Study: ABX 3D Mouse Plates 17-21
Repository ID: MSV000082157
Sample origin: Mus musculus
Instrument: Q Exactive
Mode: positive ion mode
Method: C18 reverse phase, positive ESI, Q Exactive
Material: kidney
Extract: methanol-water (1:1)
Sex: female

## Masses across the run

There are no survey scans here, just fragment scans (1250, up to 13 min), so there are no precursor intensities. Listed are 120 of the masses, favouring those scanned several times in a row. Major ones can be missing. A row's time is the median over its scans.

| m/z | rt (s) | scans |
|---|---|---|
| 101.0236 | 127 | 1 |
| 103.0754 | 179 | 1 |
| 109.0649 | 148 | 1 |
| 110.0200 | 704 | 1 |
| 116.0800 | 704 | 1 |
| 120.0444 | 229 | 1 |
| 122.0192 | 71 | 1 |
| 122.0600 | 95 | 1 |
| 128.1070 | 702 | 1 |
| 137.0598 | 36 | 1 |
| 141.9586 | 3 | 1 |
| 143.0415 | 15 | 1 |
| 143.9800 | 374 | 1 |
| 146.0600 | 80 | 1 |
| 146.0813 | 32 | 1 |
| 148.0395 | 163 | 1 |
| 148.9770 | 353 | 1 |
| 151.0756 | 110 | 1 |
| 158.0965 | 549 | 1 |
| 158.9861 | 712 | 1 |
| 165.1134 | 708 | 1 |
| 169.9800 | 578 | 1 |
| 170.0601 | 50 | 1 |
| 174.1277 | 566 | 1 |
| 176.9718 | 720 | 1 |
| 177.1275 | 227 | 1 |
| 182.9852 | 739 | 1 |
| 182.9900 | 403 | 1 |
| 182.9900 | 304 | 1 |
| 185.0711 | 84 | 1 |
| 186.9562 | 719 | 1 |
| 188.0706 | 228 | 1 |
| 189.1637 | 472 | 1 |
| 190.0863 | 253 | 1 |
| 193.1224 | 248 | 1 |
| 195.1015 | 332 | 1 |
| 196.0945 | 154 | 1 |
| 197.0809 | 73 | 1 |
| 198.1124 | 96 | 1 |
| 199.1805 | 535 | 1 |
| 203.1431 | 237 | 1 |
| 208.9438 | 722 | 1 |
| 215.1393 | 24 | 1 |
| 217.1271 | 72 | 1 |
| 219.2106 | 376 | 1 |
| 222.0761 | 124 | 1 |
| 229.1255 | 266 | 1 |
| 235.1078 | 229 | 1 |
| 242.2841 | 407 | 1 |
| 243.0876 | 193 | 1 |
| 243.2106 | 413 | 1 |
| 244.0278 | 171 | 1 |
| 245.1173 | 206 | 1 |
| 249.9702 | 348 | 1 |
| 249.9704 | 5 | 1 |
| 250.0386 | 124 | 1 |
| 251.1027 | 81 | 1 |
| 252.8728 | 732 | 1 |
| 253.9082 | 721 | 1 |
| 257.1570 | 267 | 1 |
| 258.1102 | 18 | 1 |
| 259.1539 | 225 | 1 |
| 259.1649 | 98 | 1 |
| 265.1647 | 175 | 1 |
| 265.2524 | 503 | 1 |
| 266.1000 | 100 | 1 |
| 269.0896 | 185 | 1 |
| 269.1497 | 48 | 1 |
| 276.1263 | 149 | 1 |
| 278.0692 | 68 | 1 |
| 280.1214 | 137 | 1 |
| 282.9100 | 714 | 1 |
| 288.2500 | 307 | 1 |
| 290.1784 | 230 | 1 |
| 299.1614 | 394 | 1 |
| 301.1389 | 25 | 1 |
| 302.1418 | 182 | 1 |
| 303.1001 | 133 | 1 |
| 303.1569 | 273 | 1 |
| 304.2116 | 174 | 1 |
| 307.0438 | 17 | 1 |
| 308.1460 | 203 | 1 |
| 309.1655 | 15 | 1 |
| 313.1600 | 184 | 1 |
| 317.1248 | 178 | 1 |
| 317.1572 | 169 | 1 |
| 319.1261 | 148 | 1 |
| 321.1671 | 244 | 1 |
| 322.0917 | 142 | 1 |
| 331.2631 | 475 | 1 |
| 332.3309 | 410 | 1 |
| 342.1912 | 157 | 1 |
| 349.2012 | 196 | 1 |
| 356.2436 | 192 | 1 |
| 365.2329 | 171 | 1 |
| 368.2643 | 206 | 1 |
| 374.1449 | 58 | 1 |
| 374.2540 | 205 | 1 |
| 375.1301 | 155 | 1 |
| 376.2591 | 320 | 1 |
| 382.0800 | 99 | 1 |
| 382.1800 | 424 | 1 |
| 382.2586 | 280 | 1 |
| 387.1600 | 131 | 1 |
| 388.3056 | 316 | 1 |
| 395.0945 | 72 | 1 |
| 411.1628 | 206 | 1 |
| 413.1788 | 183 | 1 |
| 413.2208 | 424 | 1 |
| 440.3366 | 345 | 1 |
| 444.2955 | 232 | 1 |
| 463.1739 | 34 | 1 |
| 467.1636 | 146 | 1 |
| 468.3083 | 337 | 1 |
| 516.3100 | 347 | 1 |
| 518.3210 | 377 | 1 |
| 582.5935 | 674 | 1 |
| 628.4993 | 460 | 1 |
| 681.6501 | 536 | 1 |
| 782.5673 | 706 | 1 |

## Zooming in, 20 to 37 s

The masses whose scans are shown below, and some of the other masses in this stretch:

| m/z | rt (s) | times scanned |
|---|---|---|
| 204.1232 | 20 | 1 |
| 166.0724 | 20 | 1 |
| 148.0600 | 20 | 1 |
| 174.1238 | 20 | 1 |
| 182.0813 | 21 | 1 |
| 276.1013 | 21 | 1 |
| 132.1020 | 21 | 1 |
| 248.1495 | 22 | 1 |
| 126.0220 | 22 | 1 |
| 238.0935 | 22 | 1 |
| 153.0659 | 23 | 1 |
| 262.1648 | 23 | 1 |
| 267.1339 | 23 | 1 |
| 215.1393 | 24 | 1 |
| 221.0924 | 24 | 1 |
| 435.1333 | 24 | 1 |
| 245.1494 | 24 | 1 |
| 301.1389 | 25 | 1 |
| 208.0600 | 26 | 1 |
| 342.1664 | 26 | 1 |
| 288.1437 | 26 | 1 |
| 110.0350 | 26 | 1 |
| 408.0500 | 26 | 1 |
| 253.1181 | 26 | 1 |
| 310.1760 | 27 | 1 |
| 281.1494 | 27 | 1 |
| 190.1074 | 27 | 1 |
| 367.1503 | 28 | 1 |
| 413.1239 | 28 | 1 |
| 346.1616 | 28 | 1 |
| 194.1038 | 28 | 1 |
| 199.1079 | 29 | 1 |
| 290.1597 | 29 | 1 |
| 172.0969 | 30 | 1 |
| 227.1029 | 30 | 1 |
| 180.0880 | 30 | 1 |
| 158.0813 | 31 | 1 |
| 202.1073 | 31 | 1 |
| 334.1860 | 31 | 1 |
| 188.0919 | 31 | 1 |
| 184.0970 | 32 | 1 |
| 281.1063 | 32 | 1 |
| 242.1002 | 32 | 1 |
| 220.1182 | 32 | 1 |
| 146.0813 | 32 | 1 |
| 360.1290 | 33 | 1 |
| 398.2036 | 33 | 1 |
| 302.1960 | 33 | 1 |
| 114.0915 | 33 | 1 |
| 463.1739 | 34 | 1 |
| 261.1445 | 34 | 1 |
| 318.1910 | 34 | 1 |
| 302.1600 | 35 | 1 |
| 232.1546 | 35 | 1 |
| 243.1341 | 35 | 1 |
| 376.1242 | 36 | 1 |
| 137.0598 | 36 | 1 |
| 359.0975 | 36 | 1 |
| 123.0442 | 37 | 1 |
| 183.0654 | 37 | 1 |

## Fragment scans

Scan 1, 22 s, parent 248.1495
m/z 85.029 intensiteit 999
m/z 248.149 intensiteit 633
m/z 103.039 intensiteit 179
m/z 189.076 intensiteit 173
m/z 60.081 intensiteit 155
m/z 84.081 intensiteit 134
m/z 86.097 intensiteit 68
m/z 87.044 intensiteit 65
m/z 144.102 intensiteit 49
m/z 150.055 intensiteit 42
CAR 4:0;O, C11H21NO5, [M+H]+; acylcarnitine by its class-specific fragments.
Peak formulas, by exact mass: 60.081 C3H10N+; 84.081 C5H10N+; 85.029 C4H5O2+; 86.097 C5H12N+; 87.044 C4H7O2+; 103.039 C4H7O3+; 144.102 C7H14NO2+; 150.055 C8H8NO2+; 189.076 C8H13O5+; 248.149 C11H22NO5+ precursor

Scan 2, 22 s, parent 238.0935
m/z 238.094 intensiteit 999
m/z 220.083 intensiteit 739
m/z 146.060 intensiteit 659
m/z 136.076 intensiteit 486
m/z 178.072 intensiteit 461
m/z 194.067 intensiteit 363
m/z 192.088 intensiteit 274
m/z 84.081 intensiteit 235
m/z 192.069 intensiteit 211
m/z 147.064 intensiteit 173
Ion formula probably C9H12N5O3+. This spectrum alone may not be enough to confirm it.
Peak formulas, by exact mass: 84.081 C5H10N+; 178.072 C7H8N5O+; 192.088 C8H10N5O+; 194.067 C7H8N5O2+; 220.083 C9H10N5O2+; 238.094 C9H12N5O3+ precursor
Candidates for C9H11N5O3 [M+H]+, with the chance of each: Biopterin, CC(O)C(O)c1cnc2[nH]c(=N)nc(O)c2n1 0.40; 7-[(1R,2S)-1,2-dihydroxypropyl]-2-imino-4aH-pteridin-4-one, CC(O)C(O)C1=NC2=NC(=N)NC(=O)C2N=C1 0.09; not listed 0.51

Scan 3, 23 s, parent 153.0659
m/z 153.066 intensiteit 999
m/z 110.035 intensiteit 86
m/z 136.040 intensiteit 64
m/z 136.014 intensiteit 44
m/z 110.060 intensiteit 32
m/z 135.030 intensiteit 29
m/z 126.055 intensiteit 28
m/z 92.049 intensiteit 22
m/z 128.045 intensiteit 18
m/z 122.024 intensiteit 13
The ion is C7H9N2O2+.

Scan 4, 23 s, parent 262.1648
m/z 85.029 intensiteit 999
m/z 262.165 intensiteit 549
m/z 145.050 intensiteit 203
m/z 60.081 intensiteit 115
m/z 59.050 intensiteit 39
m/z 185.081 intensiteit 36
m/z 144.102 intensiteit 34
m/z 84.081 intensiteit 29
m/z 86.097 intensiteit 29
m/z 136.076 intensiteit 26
Lipid: CAR 5:0;O (C12H23NO5, [M+H]+). Only the carbons, unsaturation and extra oxygens of the chain are known.
Peak formulas, by exact mass: 60.081 C3H10N+; 85.029 C4H5O2+; 145.050 C6H9O4+; 262.165 C12H24NO5+ precursor

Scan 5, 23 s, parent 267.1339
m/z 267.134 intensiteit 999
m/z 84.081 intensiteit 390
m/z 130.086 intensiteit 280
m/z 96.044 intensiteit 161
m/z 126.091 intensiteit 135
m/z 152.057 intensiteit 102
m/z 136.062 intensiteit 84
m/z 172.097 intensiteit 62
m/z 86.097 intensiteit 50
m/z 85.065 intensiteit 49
C13H19N2O4+; most likely C13H18N2O4 as [M+H]+. No structure assigned. Class: Carboxylic acids and derivatives.
Peak formulas, by exact mass: 84.081 C5H10N+; 85.065 C5H9O+; 86.097 C5H12N+; 96.044 C5H6NO+; 126.091 C7H12NO+; 130.086 C6H12NO2+; 172.097 C8H14NO3+; 267.134 C13H19N2O4+ precursor
Candidates for C13H18N2O4 [M+H]+, with the chance of each: CC(=O)NC(CCCCn1ccc(=O)cc1)C(=O)O (in silico) 0.12; CC(=O)NC(CCCC[n+]1cccc(O)c1)C(=O)[O-] (in silico) 0.03; not listed 0.85

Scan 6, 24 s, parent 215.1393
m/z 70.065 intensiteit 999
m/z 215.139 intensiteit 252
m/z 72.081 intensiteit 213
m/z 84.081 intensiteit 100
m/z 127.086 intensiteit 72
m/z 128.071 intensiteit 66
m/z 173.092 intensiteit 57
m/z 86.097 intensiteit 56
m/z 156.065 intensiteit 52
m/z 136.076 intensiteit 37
C10H19N2O3+; most likely C10H18N2O3 as [M+H]+. No structure assigned. Class: Carboxylic acids and derivatives.
Peak formulas, by exact mass: 70.065 C4H8N+; 72.081 C4H10N+; 84.081 C5H10N+; 86.097 C5H12N+; 127.086 C6H11N2O+; 128.071 C6H10NO2+; 156.065 C7H10NO3+; 173.092 C7H13N2O3+; 215.139 C10H19N2O3+ precursor
Candidates for C10H18N2O3 [M+H]+, with the chance of each: H-Pro-Val-OH, CC(C)C(NC(=O)C1CCCN1)C(=O)O 0.19; not listed 0.81

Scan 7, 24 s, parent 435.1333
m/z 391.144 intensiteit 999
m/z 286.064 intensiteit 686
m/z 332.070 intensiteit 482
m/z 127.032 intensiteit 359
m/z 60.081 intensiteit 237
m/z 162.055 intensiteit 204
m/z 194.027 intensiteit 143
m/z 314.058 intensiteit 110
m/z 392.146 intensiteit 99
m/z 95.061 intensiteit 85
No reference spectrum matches. Candidate ion formulas, none certain: C19H23N4O6S+ 0.60. The first would be C19H22N4O6S as [M+H]+. Under C19H23N4O6S+: assigned product ions: 391.144 C18H23N4O4S+, 332.070 C15H14N3O4S+, 314.058 C15H12N3O3S+, 286.064 C14H12N3O2S+, 194.027 C9H8NO2S+, 162.055 C9H8NO2+, 127.032 C5H7N2S+, 95.061 C5H7N2+, 60.081 C3H10N+. Neutral losses: CO2 to 391.144.

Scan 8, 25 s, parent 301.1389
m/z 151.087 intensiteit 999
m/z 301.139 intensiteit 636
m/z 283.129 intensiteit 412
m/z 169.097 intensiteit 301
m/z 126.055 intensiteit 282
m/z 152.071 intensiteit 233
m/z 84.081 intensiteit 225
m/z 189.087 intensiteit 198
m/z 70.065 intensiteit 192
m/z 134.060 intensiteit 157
C13H21N2O6+; most likely C13H20N2O6 as [M+H]+. No structure assigned.
Peak formulas, by exact mass: 70.065 C4H8N+; 84.081 C5H10N+; 126.055 C6H8NO2+; 134.060 C8H8NO+; 151.087 C8H11N2O+; 152.071 C8H10NO2+; 169.097 C8H13N2O2+; 189.087 C7H13N2O4+; 283.129 C13H19N2O5+; 301.139 C13H21N2O6+ precursor

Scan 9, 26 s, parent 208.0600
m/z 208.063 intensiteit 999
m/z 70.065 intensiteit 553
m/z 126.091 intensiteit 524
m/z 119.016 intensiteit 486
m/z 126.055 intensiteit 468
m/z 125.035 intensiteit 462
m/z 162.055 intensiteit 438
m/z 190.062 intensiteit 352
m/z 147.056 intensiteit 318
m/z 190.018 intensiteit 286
Ion formula probably C10H10NO4+.

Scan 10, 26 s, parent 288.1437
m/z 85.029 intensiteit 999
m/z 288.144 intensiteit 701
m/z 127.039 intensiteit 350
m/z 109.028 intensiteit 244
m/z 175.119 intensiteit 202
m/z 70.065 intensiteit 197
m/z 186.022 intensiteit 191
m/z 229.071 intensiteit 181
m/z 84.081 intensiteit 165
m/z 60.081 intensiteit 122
The ion is C13H22NO6+. Class: Fatty Acyls.
Peak formulas, by exact mass: 60.081 C3H10N+; 70.065 C4H8N+; 84.081 C5H10N+; 85.029 C4H5O2+; 109.028 C6H5O2+; 127.039 C6H7O3+; 229.071 C10H13O6+; 288.144 C13H22NO6+ precursor

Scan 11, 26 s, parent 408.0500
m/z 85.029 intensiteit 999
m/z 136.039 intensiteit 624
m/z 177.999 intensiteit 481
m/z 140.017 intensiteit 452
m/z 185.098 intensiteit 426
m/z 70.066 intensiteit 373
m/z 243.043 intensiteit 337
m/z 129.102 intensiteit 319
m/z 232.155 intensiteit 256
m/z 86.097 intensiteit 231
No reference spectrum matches. Formula: undetermined. Low-mass fragments fit 129.102 C6H13N2O+, 86.097 C5H12N+, 85.029 C4H5O2+, 70.066 C4H8N+.

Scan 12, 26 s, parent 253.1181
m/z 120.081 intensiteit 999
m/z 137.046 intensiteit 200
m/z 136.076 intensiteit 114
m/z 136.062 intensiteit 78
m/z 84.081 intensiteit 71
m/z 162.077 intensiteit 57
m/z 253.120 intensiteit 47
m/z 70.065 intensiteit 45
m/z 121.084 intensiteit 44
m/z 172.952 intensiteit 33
Tentatively H-Phe-Ser-OH, NC(Cc1ccccc1)C(=O)NC(CO)C(=O)O or a related isomer (C12H16N2O4, [M+H]+). Class: Carboxylic acids and derivatives.
Peak formulas, by exact mass: 70.065 C4H8N+; 84.081 C5H10N+; 120.081 C8H10N+; 136.076 C8H10NO+; 253.120 C12H17N2O4+ precursor
Candidates for C12H16N2O4 [M+H]+, with the chance of each: H-Phe-Ser-OH, NC(Cc1ccccc1)C(=O)NC(CO)C(=O)O 0.40; CC(N)C(=O)NC(Cc1ccc(O)cc1)C(=O)O 0.07; not listed 0.53

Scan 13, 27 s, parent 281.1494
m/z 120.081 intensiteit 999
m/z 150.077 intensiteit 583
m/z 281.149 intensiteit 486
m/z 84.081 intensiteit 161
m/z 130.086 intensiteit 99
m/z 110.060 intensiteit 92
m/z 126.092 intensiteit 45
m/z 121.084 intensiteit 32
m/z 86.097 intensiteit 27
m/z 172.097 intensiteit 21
C14H21N2O4+; most likely C14H20N2O4 as [M+H]+. No structure assigned. This scan alone may not settle the call.
Peak formulas, by exact mass: 84.081 C5H10N+; 110.060 C6H8NO+; 120.081 C8H10N+; 126.092 C7H12NO+; 130.086 C6H12NO2+; 281.149 C14H21N2O4+ precursor

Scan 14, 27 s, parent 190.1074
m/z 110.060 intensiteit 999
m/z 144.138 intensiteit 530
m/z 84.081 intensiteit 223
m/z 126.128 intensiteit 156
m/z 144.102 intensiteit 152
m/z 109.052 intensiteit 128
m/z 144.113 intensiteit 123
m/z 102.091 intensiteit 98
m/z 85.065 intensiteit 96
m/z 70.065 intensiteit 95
The ion is C8H16NO4+.
Peak formulas, by exact mass: 70.065 C4H8N+; 84.081 C5H10N+; 85.065 C5H9O+; 102.091 C5H12NO+; 109.052 C6H7NO+•; 110.060 C6H8NO+; 144.102 C7H14NO2+

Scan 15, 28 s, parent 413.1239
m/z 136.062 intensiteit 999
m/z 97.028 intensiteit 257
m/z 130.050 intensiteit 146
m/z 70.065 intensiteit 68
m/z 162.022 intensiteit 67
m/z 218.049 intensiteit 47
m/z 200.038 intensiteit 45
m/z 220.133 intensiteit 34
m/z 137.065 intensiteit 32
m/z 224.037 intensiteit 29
C15H21N6O6S+; most likely C15H20N6O6S as [M+H]+. No structure assigned. Class: 5'-deoxyribonucleosides.
Peak formulas, by exact mass: 70.065 C4H8N+; 97.028 C5H5O2+; 130.050 C5H8NO3+; 136.062 C5H6N5+; 162.022 C5H8NO3S+; 200.038 C8H10NO3S+
Candidates for C15H20N6O6S [M+H]+, with the chance of each: CC(=O)NC(CSCC1OC(n2cnc3c(N)ncnc32)C(O)C1O)C(=O)O (in silico) 0.22; not listed 0.78

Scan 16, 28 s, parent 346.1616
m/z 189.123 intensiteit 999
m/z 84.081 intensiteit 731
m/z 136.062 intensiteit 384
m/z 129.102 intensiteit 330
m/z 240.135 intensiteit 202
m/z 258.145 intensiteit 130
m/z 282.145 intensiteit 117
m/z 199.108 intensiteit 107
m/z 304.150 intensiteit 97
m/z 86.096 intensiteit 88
C14H24N3O7+; most likely C14H23N3O7 as [M+H]+. No structure assigned.
Peak formulas, by exact mass: 84.081 C5H10N+; 86.096 C5H12N+; 129.102 C6H13N2O+; 189.123 C8H17N2O3+; 199.108 C9H15N2O3+; 240.135 C11H18N3O3+; 258.145 C11H20N3O4+; 282.145 C13H20N3O4+; 304.150 C12H22N3O6+
Candidates for C14H23N3O7 [M+H]+, with the chance of each: CC(=O)NCCCCC(NC(=O)C(CC(=O)O)NC(C)=O)C(=O)O (in silico) 0.11; CC(=O)NC(CCCCNC(=O)CC(NC(C)=O)C(=O)O)C(=O)O (in silico) 0.03; not listed 0.86

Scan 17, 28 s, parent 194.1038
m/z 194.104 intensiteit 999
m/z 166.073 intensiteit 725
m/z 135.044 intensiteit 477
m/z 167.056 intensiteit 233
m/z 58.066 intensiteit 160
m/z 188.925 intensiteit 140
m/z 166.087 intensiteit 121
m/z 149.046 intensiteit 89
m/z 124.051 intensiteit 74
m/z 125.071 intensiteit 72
Ion formula probably C8H12N5O+. This spectrum alone may not be enough to confirm it.
Peak formulas, by exact mass: 58.066 C3H8N+; 124.051 C5H6N3O+; 125.071 C6H9N2O+; 149.046 C6H5N4O+; 166.073 C6H8N5O+; 194.104 C8H12N5O+ precursor

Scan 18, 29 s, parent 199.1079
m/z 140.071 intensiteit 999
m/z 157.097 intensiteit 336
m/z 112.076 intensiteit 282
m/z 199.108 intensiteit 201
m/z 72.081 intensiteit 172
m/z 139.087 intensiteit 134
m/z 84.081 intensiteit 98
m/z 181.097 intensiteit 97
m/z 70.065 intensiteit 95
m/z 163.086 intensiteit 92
The ion is C9H15N2O3+.
Peak formulas, by exact mass: 70.065 C4H8N+; 72.081 C4H10N+; 84.081 C5H10N+; 112.076 C6H10NO+; 139.087 C7H11N2O+; 140.071 C7H10NO2+; 157.097 C7H13N2O2+; 163.086 C9H11N2O+; 181.097 C9H13N2O2+; 199.108 C9H15N2O3+ precursor

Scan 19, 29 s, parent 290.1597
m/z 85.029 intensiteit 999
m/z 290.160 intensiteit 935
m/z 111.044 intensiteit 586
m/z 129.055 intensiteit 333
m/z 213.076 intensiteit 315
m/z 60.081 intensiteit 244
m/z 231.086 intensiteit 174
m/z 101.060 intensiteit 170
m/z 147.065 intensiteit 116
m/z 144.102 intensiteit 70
CAR 6:1;O2, C13H23NO6, [M+H]+ (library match).
Peak formulas, by exact mass: 60.081 C3H10N+; 85.029 C4H5O2+; 101.060 C5H9O2+; 111.044 C6H7O2+; 129.055 C6H9O3+; 144.102 C7H14NO2+; 213.076 C10H13O5+; 231.086 C10H15O6+; 290.160 C13H24NO6+ precursor

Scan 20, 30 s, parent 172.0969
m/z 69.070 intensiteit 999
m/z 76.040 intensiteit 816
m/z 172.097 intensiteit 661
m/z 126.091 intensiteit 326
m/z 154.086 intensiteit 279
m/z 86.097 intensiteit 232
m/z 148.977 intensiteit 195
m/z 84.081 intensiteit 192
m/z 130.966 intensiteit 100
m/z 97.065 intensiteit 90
The ion is C8H14NO3+. Class: Carboxylic acids and derivatives.
Peak formulas, by exact mass: 69.070 C5H9+; 76.040 C2H6NO2+; 84.081 C5H10N+; 86.097 C5H12N+; 97.065 C6H9O+; 126.091 C7H12NO+; 154.086 C8H12NO2+; 172.097 C8H14NO3+ precursor

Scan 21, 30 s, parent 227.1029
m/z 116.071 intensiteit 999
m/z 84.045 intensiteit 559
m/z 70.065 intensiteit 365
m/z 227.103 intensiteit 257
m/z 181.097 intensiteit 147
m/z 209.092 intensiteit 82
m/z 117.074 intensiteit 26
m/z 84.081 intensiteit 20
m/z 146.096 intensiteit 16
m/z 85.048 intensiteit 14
Level 2: PyroGlu-Pro | C10H14N2O4 | [M+H]+ | O=C1CCC(C(=O)N2CCCC2C(=O)O)N1. (Organic acids and derivatives > Carboxylic acids and derivatives).
Peak formulas, by exact mass: 70.065 C4H8N+ pyrrolinium (proline/pyrrolidine immonium); 84.045 C4H6NO+ (piece *C1CCC(=O)N1); 84.081 C5H10N+; 116.071 C5H10NO2+; 181.097 C9H13N2O2+; 209.092 C10H13N2O3+; 227.103 C10H15N2O4+ precursor

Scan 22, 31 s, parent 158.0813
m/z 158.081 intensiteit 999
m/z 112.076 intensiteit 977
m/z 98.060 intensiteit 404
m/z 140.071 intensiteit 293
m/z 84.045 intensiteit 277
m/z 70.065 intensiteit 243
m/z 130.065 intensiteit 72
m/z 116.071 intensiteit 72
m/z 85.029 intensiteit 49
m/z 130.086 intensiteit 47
The ion is C7H12NO3+. Class: Carboxylic acids and derivatives.
Peak formulas, by exact mass: 70.065 C4H8N+; 84.045 C4H6NO+; 85.029 C4H5O2+; 98.060 C5H8NO+; 112.076 C6H10NO+; 116.071 C5H10NO2+; 130.086 C6H12NO2+; 140.071 C7H10NO2+; 158.081 C7H12NO3+ precursor
Candidates, with the chance of each: 2-(ethylamino)pentanedioic acid, CCNC(CCC(=O)O)C(=O)O as [M+H-H2O]+ 0.10; 1-ethyl-5-oxopyrrolidine-2-carboxylic acid, CCN1C(=O)CCC1C(=O)O as [M+H]+ 0.06; not listed 0.84

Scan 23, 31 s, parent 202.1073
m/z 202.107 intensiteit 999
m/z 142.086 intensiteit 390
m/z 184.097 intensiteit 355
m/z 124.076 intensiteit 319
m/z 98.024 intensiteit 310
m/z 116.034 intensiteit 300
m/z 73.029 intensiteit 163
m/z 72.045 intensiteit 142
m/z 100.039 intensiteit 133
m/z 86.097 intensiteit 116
The ion is C9H16NO4+. Class: Organooxygen compounds.
Peak formulas, by exact mass: 72.045 C3H6NO+; 73.029 C3H5O2+; 86.097 C5H12N+; 98.024 C4H4NO2+; 100.039 C4H6NO2+; 116.034 C4H6NO3+; 124.076 C7H10NO+; 142.086 C7H12NO2+; 184.097 C9H14NO3+; 202.107 C9H16NO4+ precursor

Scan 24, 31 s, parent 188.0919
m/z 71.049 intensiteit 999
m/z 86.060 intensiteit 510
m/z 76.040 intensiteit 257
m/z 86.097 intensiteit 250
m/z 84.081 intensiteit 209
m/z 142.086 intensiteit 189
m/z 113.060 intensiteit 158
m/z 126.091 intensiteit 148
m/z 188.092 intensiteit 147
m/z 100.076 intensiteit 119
Ion formula probably C8H14NO4+. Another ion of the same compound would help confirm this.
Peak formulas, by exact mass: 71.049 C4H7O+; 76.040 C2H6NO2+; 84.081 C5H10N+; 86.060 C4H8NO+; 86.097 C5H12N+; 100.076 C5H10NO+; 113.060 C6H9O2+; 126.091 C7H12NO+; 142.086 C7H12NO2+; 188.092 C8H14NO4+ precursor

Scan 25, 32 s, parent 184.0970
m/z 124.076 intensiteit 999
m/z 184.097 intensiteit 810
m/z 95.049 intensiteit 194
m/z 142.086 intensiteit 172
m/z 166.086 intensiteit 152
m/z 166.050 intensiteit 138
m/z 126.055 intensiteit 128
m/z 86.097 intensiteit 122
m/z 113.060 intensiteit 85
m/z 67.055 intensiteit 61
The ion is C9H14NO3+.
Peak formulas, by exact mass: 67.055 C5H7+; 86.097 C5H12N+; 95.049 C6H7O+; 113.060 C6H9O2+; 124.076 C7H10NO+; 126.055 C6H8NO2+; 142.086 C7H12NO2+; 166.086 C9H12NO2+; 184.097 C9H14NO3+ precursor

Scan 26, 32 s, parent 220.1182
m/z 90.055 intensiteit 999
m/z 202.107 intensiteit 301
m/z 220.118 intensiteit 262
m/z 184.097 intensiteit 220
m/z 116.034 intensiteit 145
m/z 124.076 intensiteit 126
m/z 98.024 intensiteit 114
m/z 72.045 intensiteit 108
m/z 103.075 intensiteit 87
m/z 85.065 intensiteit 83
[M+H]+ of pantothenic acid (C9H17NO5); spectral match. CC(C)(CO)C(O)C(=O)NCCC(=O)O.
Peak formulas, by exact mass: 72.045 C3H6NO+; 85.065 C5H9O+; 90.055 C3H8NO2+; 98.024 C4H4NO2+; 103.075 C5H11O2+ (piece *C(O)C(C)(C)CO); 116.034 C4H6NO3+ (piece *C(=O)NCCC(=O)O); 124.076 C7H10NO+; 184.097 C9H14NO3+; 202.107 C9H16NO4+; 220.118 C9H18NO5+ precursor

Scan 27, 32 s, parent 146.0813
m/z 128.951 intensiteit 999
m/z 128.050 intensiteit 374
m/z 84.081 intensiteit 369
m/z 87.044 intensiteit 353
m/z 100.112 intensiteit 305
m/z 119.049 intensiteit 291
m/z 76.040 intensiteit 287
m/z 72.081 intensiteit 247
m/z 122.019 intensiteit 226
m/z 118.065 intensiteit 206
The ion is C6H12NO3+.

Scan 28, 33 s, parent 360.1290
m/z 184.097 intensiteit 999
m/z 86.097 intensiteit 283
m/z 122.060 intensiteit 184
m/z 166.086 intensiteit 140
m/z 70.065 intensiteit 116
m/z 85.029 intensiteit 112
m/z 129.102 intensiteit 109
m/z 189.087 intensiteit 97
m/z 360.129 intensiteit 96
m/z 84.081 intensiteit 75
C15H22NO9+; most likely C15H21NO9 as [M+H]+. No structure assigned. Class: Organooxygen compounds.
Peak formulas, by exact mass: 70.065 C4H8N+; 84.081 C5H10N+; 85.029 C4H5O2+; 86.097 C5H12N+; 122.060 C7H8NO+; 166.086 C9H12NO2+; 184.097 C9H14NO3+; 360.129 C15H22NO9+ precursor

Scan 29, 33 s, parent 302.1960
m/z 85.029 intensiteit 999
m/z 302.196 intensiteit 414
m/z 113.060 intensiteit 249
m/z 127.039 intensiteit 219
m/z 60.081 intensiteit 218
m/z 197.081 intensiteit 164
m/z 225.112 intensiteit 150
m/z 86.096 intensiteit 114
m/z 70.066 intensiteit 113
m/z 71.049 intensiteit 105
[M+H]+ of CAR 8:1;O, C15H27NO5 (rule-based lipid annotation).
Peak formulas, by exact mass: 60.081 C3H10N+; 70.066 C4H8N+; 71.049 C4H7O+; 85.029 C4H5O2+; 86.096 C5H12N+; 113.060 C6H9O2+; 127.039 C6H7O3+; 225.112 C12H17O4+; 302.196 C15H28NO5+ precursor

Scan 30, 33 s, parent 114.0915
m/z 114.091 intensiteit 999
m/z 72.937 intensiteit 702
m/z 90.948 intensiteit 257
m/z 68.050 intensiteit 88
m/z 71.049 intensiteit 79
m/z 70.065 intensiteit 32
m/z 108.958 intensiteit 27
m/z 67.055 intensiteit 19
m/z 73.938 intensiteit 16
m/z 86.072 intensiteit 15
C6H12NO+; most likely C6H11NO as [M+H]+. No structure assigned.

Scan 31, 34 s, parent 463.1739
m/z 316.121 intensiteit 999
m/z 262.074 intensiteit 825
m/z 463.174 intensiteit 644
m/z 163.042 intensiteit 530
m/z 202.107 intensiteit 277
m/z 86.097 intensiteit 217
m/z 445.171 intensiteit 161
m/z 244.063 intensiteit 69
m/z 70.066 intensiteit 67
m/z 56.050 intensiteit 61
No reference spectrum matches. Candidate ion formulas, none certain: C19H31N2O9S+ 0.49. Low-mass fragments fit 86.097 C5H12N+, 70.066 C4H8N+, 56.050 C3H6N+.

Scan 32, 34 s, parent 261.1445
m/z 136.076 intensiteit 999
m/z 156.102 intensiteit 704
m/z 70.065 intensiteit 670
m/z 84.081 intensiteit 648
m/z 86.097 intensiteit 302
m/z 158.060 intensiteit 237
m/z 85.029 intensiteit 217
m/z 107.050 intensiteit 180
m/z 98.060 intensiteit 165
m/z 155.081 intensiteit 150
C11H21N2O5+; most likely C11H20N2O5 as [M+H]+. No structure assigned.
Peak formulas, by exact mass: 70.065 C4H8N+; 84.081 C5H10N+; 85.029 C4H5O2+; 86.097 C5H12N+; 98.060 C5H8NO+; 107.050 C7H7O+; 136.076 C8H10NO+; 155.081 C7H11N2O2+; 156.102 C8H14NO2+; 158.060 C10H8NO+

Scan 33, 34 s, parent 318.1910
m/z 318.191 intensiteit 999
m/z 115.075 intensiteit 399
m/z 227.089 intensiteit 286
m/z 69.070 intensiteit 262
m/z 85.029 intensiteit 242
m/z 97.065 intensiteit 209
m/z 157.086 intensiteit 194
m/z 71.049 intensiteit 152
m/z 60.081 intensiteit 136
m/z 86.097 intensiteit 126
Lipid: CAR 8:1;O2 (C15H27NO6, [M+H]+).
Peak formulas, by exact mass: 60.081 C3H10N+; 69.070 C5H9+; 71.049 C4H7O+; 85.029 C4H5O2+; 86.097 C5H12N+; 97.065 C6H9O+; 115.075 C6H11O2+; 157.086 C8H13O3+; 318.191 C15H28NO6+ precursor

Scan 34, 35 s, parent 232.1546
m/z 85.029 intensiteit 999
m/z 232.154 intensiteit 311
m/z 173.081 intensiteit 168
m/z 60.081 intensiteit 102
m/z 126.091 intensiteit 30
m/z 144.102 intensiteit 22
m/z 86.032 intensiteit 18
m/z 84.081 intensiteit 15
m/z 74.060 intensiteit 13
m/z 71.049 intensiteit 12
[M]+ of CAR 4:0, C11H22NO4; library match, given at the level the spectrum supports.
Peak formulas, by exact mass: 60.081 C3H10N+; 71.049 C4H7O+; 85.029 C4H5O2+; 144.102 C7H14NO2+; 173.081 C8H13O4+; 232.154 C11H22NO4+ precursor

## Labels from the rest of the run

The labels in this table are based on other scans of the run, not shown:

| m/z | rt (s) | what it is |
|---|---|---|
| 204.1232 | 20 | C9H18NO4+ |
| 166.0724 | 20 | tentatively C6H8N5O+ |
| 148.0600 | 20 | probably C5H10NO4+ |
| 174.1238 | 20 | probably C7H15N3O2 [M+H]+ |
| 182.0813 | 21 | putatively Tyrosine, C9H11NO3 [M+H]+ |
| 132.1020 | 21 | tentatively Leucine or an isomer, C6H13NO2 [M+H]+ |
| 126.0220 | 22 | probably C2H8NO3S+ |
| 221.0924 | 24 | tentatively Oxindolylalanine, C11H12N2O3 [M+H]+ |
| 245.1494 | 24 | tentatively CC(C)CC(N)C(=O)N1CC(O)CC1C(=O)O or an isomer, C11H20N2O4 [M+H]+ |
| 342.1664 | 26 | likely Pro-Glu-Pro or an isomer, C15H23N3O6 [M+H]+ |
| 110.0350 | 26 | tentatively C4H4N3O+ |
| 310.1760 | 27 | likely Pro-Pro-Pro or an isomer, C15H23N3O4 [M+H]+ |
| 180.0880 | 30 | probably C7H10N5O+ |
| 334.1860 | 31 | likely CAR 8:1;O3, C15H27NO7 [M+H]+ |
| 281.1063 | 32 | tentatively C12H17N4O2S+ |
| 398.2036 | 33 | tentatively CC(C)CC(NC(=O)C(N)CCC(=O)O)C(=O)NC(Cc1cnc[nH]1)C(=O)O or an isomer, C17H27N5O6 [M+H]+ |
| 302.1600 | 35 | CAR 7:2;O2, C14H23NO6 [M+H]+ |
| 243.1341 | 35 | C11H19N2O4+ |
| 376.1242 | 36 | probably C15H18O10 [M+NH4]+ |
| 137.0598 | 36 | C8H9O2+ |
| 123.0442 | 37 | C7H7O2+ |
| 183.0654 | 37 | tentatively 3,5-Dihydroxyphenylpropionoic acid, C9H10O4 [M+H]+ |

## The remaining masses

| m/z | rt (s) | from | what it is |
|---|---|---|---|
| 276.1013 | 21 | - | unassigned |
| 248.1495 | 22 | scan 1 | CAR 4:0;O, C11H21NO5 [M+H]+ |
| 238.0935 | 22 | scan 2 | tentatively C9H12N5O3+ |
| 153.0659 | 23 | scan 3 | probably C7H9N2O2+ |
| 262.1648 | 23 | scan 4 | CAR 5:0;O, C12H23NO5 [M+H]+ |
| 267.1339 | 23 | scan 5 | probably C13H18N2O4 [M+H]+ |
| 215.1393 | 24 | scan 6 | probably C10H18N2O3 [M+H]+ |
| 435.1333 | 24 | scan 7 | unassigned |
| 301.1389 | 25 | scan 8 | probably C13H20N2O6 [M+H]+ |
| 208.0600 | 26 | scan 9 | tentatively C10H10NO4+ |
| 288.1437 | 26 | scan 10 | C13H22NO6+ |
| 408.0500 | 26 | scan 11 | unassigned |
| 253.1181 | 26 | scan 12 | tentatively H-Phe-Ser-OH or an isomer, C12H16N2O4 [M+H]+ |
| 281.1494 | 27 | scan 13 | probably C14H20N2O4 [M+H]+ |
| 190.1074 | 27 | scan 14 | C8H16NO4+ |
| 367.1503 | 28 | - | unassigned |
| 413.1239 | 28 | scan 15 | probably C15H20N6O6S [M+H]+ |
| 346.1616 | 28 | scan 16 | probably C14H23N3O7 [M+H]+ |
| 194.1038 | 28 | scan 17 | tentatively C8H12N5O+ |
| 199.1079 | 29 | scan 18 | C9H15N2O3+ |
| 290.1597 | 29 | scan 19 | putatively CAR 6:1;O2, C13H23NO6 [M+H]+ |
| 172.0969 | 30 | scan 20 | C8H14NO3+ |
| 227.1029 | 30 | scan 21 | putatively PyroGlu-Pro, C10H14N2O4 [M+H]+ |
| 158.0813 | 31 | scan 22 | C7H12NO3+ |
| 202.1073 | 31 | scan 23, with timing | probably [M+H-H2O]+ of the molecule that gives 220.1182 (putatively pantothenic acid) |
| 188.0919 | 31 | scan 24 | tentatively C8H14NO4+ |
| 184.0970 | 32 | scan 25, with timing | probably [M+H-2H2O]+ of the molecule that gives 220.1182 (putatively pantothenic acid) |
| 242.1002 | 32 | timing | probably [M+Na]+ of the molecule that gives 220.1182 (putatively pantothenic acid) |
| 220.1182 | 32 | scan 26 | putatively pantothenic acid, C9H17NO5 [M+H]+ |
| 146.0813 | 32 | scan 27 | probably C6H12NO3+ |
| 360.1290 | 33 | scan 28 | probably C15H21NO9 [M+H]+ |
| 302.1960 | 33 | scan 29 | CAR 8:1;O, C15H27NO5 [M+H]+ |
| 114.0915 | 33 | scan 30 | probably C6H11NO [M+H]+ |
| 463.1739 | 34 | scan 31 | unassigned |
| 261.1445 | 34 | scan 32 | probably C11H20N2O5 [M+H]+ |
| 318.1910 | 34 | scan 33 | CAR 8:1;O2, C15H27NO6 [M+H]+ |
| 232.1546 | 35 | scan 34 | putatively CAR 4:0, C11H22NO4 [M]+ |
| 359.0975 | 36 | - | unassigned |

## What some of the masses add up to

- At 32 s, 4 masses probably come from one molecule, putatively pantothenic acid (C9H17NO5): 220.1182 [M+H]+, 242.1002 [M+Na]+, 202.1073 [M+H-H2O]+ and 184.0970 [M+H-2H2O]+.